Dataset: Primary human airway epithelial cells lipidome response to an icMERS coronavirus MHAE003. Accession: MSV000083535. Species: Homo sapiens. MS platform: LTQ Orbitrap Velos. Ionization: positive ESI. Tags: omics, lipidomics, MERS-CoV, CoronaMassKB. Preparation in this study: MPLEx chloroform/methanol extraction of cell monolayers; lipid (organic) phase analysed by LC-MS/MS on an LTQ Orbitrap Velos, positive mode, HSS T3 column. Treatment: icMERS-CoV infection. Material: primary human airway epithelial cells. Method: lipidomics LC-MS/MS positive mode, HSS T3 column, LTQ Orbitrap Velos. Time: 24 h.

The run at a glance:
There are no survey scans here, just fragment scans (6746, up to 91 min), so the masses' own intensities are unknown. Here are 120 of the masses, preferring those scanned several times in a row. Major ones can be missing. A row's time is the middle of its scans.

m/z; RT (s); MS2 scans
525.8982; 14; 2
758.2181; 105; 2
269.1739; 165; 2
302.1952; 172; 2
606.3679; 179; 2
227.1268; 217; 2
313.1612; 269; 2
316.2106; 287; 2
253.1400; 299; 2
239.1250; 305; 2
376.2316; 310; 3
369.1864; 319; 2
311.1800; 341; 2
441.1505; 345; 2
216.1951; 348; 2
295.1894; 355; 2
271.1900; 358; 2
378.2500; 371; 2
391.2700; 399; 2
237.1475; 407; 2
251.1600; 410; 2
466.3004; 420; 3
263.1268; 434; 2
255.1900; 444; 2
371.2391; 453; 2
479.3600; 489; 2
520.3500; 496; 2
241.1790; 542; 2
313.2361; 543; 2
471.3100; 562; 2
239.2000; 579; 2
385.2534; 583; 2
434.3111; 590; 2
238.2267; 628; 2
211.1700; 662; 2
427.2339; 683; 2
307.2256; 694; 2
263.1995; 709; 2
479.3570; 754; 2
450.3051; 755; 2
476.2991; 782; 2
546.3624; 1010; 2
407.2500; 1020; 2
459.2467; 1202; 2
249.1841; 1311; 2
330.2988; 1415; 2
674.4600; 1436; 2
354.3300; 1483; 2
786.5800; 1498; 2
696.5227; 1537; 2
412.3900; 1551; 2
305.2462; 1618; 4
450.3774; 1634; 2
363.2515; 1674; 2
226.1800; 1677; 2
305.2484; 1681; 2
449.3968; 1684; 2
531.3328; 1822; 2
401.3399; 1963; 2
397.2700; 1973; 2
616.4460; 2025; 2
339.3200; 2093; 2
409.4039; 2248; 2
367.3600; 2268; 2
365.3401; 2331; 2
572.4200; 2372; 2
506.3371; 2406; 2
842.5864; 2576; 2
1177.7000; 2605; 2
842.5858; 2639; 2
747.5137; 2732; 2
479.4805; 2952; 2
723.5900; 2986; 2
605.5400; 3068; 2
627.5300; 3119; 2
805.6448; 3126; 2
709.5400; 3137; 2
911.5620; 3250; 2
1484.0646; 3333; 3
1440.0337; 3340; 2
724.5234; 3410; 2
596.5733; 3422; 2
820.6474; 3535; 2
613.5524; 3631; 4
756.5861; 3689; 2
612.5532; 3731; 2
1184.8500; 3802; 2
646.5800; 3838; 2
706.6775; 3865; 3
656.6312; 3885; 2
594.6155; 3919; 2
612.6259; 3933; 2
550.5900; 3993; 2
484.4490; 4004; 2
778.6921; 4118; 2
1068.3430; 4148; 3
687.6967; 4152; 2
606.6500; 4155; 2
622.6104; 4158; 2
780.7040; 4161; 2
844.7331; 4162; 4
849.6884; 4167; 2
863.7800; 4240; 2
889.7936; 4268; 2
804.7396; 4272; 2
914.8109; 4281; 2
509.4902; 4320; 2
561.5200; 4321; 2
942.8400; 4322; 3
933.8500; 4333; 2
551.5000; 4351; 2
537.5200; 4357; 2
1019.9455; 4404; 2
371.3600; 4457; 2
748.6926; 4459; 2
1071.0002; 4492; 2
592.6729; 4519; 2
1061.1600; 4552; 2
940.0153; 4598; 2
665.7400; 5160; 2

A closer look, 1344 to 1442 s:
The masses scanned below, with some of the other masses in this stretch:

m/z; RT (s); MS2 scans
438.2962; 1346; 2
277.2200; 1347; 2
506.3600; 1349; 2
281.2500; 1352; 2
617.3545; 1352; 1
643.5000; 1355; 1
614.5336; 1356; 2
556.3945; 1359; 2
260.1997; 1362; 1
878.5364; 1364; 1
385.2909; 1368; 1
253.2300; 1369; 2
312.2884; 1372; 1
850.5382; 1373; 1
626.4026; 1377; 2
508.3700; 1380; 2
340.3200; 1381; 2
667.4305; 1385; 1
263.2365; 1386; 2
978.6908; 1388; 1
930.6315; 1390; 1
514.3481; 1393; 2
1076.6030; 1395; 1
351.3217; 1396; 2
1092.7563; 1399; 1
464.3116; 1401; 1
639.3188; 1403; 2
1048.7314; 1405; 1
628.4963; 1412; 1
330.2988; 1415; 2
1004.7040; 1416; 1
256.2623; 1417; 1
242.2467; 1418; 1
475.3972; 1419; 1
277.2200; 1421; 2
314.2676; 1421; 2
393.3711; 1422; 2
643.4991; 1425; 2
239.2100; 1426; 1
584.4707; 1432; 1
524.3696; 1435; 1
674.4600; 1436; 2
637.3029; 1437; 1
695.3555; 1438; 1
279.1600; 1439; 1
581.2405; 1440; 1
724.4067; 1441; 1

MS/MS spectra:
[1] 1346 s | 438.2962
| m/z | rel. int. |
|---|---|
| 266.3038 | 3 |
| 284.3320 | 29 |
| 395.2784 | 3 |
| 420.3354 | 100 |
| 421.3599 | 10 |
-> Ion formula C21H45NO6P+; adduct and structure open. A better scan would help confirm this. Some main peaks are unassigned, so the spectrum may be mixed.

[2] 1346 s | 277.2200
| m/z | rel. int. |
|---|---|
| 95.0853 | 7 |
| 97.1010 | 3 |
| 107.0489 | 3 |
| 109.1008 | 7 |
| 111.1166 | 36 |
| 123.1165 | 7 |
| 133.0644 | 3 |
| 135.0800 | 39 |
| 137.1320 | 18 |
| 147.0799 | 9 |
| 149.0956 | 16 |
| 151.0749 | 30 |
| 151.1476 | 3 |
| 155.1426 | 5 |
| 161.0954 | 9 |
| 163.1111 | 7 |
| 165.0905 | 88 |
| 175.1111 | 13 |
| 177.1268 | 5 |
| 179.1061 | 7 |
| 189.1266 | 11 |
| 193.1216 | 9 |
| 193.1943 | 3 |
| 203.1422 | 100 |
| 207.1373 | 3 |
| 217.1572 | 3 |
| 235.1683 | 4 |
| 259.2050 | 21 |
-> No formula scored well. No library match.

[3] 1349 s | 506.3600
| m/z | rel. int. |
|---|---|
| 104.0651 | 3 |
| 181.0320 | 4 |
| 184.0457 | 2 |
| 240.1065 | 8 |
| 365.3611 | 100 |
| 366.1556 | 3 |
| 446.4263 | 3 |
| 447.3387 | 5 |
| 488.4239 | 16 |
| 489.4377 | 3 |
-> Ion formula C26H53NO6P+; adduct and structure open. A better scan would help confirm this.

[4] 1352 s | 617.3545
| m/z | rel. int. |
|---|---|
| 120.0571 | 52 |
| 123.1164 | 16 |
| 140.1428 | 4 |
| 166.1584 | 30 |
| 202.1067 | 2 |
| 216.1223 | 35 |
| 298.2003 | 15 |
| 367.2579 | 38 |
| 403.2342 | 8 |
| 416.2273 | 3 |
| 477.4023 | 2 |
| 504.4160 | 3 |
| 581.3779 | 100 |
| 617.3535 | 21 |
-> Losses from the precursor: HCl to 581.3779. Small ions: 166.1584 C11H20N+, 123.1164 C9H15+. No formula scored well. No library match.

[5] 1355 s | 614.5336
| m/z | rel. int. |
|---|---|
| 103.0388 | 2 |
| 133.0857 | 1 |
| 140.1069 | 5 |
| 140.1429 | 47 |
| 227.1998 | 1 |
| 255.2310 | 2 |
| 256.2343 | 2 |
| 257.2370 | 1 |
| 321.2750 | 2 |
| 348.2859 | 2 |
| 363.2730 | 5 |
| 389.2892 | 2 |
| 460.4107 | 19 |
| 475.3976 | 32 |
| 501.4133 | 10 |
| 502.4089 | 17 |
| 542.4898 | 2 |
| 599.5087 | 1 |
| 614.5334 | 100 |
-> Candidate ion formulas, none certain: C36H72NO6+ 0.78. Assuming C36H72NO6+: fragments: 542.4898 C36H64NO2+, 502.4089 C28H56NO6+, 501.4133 C29H57O6+, 475.3976 C27H55O6+, 389.2892 C21H41O6+, 363.2730 C19H39O6+, 255.2310 C16H31O2+. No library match.

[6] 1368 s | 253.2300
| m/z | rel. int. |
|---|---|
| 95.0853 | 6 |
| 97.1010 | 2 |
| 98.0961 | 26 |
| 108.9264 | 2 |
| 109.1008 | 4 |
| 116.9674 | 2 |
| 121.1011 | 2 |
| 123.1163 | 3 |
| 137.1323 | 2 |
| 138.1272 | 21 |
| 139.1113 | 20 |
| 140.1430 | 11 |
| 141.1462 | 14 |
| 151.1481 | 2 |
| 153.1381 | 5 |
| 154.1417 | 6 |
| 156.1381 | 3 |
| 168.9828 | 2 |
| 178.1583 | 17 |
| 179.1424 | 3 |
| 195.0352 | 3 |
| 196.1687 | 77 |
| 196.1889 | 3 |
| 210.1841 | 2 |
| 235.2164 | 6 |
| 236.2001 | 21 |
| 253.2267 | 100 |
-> No formula scored well. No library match.

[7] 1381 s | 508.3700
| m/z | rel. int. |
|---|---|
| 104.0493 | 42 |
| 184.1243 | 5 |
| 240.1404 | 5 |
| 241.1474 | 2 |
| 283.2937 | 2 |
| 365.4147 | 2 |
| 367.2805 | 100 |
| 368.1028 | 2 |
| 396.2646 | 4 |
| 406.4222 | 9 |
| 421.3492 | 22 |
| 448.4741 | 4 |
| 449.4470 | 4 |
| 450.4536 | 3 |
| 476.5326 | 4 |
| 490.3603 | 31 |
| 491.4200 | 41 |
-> Losses from the precursor: H2O to 490.3603. Small ions: 104.0493 C7H6N+. No formula scored well. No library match.

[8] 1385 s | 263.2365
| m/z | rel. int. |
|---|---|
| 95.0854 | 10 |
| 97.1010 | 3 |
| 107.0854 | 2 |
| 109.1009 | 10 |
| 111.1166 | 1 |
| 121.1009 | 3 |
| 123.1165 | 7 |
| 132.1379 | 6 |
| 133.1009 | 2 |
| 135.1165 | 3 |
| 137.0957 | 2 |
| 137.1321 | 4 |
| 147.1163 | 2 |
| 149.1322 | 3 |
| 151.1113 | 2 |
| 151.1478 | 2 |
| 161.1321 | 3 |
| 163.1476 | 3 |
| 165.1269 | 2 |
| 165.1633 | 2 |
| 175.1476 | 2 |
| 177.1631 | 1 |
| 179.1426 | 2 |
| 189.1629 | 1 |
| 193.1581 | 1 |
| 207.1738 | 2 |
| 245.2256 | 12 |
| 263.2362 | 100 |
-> Tentative composition C18H31O+. A better scan would help confirm this. Confidence 0.69.
Fragment ions: 95.0854 = C7H11+; 97.1010 = C7H13+; 107.0854 = C8H11+; 109.1009 = C8H13+; 111.1166 = C8H15+; 121.1009 = C9H13+; 123.1165 = C9H15+; 133.1009 = C10H13+; 135.1165 = C10H15+; 137.0957 = C9H13O+; 137.1321 = C10H17+; 147.1163 = C11H15+; 149.1322 = C11H17+; 151.1113 = C10H15O+; 151.1478 = C11H19+; 161.1321 = C12H17+; 163.1476 = C12H19+; 165.1269 = C11H17O+; 165.1633 = C12H21+; 175.1476 = C13H19+; 177.1631 = C13H21+; 179.1426 = C12H19O+; 189.1629 = C14H21+; 193.1581 = C13H21O+; 207.1738 = C14H23O+; 245.2256 = C18H29+; 263.2362 = C18H31O+ precursor

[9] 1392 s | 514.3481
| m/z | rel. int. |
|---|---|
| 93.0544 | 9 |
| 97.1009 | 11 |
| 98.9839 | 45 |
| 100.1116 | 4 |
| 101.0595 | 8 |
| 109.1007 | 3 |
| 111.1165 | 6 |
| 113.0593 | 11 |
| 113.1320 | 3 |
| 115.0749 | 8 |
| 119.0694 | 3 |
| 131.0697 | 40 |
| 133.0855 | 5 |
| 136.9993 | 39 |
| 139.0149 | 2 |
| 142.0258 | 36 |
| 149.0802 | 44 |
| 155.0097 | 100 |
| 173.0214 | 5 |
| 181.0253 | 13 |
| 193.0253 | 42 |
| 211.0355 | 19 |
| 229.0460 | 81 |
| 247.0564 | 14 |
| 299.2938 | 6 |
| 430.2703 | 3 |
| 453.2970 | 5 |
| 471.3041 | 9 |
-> Tentative composition C24H53NO8P+. Confidence 0.77.
Fragment ions: 93.0544 = C3H9O3+; 97.1009 = C7H13+; 98.9839 = H4O4P+; 101.0595 = C5H9O2+; 111.1165 = C8H15+; 113.0593 = C6H9O2+; 115.0749 = C6H11O2+; 131.0697 = C6H11O3+; 133.0855 = C6H13O3+; 136.9993 = C3H6O4P+; 149.0802 = C6H13O4+; 155.0097 = C3H8O5P+; 173.0214 = C3H10O6P+; 181.0253 = C5H10O5P+; 193.0253 = C6H10O5P+; 211.0355 = C6H12O6P+; 229.0460 = C6H14O7P+; 247.0564 = C6H16O8P+; 299.2938 = C19H39O2+; 453.2970 = C22H46O7P+; 471.3041 = C22H48O8P+

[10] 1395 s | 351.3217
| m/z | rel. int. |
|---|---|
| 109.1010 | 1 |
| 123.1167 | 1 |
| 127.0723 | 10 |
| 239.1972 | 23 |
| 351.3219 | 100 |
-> Ion C19H39N6+, likely [M+H]+ of C19H38N6; structure open. Confidence 0.80.
Fragment ions: 239.1972 = C11H23N6+; 351.3219 = C19H39N6+ precursor
Possible structures for C19H38N6 [M+H]+ (probability): CC(C)(C)CC(C)(C)Nc1nc(N)nc(NC(C)(C)CC(C)(C)C)n1 (in silico): 0.18; not listed: 0.82

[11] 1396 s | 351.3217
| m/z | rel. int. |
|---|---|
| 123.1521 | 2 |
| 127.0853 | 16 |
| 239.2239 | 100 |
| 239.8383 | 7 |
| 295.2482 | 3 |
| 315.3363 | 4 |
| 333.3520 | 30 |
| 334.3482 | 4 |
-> Tentative composition C19H39N6+. A better scan would help confirm this.

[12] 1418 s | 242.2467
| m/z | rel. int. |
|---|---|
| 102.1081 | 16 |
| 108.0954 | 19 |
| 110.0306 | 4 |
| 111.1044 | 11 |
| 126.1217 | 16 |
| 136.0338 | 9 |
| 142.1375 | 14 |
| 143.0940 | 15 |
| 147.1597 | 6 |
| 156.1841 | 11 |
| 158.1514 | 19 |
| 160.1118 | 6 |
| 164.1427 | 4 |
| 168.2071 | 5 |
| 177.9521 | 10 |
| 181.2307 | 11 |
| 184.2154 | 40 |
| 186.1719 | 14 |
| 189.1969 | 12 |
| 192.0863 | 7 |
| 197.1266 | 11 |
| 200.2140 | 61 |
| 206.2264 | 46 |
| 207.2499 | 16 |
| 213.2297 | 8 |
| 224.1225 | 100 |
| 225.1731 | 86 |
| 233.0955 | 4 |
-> Tentative composition C15H32NO+. A better scan would help confirm this. Some main peaks are unassigned, so the spectrum may be mixed.

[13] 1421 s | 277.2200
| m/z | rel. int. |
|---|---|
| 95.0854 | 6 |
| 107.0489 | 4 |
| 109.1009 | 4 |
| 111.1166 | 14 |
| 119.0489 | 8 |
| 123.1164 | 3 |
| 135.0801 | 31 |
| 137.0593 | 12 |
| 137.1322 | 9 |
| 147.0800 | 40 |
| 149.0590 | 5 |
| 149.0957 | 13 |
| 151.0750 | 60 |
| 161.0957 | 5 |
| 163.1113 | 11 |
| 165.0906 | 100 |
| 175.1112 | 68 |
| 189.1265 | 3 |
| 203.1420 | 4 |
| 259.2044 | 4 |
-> No formula scored well. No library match.

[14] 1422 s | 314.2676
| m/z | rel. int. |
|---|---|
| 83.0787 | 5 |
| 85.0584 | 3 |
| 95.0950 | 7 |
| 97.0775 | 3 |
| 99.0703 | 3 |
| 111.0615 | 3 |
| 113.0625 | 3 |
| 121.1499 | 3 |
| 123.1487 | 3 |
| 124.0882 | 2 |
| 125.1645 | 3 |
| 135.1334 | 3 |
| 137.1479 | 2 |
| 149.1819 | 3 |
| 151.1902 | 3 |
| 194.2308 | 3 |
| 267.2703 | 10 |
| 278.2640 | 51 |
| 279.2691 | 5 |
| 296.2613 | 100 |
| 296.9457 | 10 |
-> Tentative composition C18H36NO3+.

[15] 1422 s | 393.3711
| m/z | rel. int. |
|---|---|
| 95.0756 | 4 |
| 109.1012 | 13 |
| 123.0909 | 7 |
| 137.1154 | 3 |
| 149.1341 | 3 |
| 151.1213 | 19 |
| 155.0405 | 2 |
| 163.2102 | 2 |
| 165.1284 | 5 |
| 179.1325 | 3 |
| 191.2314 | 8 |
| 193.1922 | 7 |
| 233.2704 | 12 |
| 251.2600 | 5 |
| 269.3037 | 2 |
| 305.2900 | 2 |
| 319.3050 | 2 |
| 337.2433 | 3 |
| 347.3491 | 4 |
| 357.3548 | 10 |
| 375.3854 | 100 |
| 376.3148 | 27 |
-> Small ions: 123.0909 C7H11N2+, 109.1012 C8H13+. No formula scored well. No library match.

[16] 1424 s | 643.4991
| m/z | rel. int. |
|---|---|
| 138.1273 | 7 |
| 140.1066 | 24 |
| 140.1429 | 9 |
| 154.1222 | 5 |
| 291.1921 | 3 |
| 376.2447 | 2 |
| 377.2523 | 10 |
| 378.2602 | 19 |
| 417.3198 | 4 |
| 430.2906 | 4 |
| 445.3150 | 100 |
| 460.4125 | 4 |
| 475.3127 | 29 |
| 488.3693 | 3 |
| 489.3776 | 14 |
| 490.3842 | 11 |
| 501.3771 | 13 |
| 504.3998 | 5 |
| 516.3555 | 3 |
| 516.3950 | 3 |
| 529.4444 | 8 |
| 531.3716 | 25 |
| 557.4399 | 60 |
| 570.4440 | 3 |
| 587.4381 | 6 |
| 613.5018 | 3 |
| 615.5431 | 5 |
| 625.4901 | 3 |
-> Small ions: 140.1429 C9H18N+, 138.1273 C9H16N+. No formula scored well. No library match.

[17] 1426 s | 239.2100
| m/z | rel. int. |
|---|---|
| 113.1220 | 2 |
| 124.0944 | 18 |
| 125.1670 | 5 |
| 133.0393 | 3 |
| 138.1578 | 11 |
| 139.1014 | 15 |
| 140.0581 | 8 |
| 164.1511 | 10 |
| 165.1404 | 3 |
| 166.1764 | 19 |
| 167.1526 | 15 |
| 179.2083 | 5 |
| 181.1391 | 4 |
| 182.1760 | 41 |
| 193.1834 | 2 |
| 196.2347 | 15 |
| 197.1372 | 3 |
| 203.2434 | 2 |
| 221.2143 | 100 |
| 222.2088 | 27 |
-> Tentative composition C14H27N2O+. A better scan would help confirm this. Some main peaks are unassigned, so the spectrum may be mixed.

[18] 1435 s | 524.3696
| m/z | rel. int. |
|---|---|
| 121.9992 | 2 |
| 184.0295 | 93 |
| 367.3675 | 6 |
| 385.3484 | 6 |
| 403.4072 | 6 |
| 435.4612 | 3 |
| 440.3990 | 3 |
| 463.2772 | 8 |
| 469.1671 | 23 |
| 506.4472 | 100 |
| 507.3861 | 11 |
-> Tentative composition C26H55NO7P+. Some main peaks are unassigned, so the spectrum may be mixed.

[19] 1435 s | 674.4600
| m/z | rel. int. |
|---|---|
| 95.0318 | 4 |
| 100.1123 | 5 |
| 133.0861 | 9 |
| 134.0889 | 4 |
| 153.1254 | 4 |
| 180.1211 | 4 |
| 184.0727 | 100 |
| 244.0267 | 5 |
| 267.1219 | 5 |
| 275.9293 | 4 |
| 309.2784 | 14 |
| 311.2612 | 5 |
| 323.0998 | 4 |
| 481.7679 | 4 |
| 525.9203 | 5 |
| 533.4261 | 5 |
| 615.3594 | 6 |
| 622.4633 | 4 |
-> Small ions: 133.0861 C6H13O3+, 100.1123 C6H14N+. No formula scored well. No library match.

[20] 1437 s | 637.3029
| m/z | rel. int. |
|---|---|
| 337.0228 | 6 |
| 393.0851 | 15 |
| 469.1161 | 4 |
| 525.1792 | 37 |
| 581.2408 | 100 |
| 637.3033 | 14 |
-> Tentative composition C33H51O8P2+. Another ion of the same compound would help confirm this. Confidence 0.69.
Fragment ions: 337.0228 = C11H15O8P2+; 393.0851 = C15H23O8P2+; 469.1161 = C21H27O8P2+; 525.1792 = C25H35O8P2+; 581.2408 = C29H43O8P2+; 637.3033 = C33H51O8P2+ precursor

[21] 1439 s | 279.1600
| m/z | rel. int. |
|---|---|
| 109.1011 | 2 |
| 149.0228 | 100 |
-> [M+H]+ of C16H22O4; a weak lead is Dibutyl phthalate, CCCCOC(=O)c1ccccc1C(=O)OCCCC or something close to it. Confidence 0.52. Class: Benzene and substituted derivatives.
Fragment ions: 149.0228 = C8H5O3+

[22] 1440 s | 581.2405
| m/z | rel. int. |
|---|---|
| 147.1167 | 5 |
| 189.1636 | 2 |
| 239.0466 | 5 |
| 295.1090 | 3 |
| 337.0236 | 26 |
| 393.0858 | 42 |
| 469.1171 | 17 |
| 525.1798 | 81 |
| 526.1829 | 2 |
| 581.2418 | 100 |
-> Losses from the precursor: C4H8 to 525.1798. Small ions: 147.1167 C11H15+. No formula scored well. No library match.

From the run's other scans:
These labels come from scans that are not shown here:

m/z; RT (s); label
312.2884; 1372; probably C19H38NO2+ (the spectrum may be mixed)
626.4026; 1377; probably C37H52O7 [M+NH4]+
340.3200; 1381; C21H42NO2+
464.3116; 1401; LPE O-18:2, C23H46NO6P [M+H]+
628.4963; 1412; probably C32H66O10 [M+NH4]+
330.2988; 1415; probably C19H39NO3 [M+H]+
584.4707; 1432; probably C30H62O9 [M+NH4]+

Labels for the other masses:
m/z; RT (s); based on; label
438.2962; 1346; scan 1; probably C21H45NO6P+ (the spectrum may be mixed)
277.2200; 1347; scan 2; not assigned
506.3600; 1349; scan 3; probably C26H53NO6P+
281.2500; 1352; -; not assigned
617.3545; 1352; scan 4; not assigned
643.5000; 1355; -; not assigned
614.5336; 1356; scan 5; not assigned
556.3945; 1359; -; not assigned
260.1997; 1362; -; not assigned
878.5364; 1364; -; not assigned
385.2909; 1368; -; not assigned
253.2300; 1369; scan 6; not assigned
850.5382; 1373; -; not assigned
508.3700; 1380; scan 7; not assigned
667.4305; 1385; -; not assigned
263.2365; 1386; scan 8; tentatively C18H31O+
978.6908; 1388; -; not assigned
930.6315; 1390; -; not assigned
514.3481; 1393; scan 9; tentatively C24H53NO8P+
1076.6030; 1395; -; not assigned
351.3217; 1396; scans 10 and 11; probably C19H38N6 [M+H]+
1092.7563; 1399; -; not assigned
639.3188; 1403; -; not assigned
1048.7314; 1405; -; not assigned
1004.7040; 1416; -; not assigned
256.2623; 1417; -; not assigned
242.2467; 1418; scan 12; tentatively C15H32NO+ (the spectrum may be mixed)
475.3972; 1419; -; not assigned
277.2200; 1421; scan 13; not assigned
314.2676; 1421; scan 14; tentatively C18H36NO3+
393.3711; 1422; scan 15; not assigned
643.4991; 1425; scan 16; not assigned
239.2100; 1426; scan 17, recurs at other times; tentatively C14H27N2O+ (the spectrum may be mixed) (perhaps background, or a peak's tail)
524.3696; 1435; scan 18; tentatively C26H55NO7P+ (the spectrum may be mixed)
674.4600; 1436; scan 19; not assigned
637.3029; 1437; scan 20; tentatively C33H51O8P2+
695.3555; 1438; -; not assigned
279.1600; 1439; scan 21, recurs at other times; tentatively Dibutyl phthalate or an isomer, C16H22O4 [M+H]+, usually a lab contaminant (perhaps background, or a peak's tail)
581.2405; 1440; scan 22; not assigned
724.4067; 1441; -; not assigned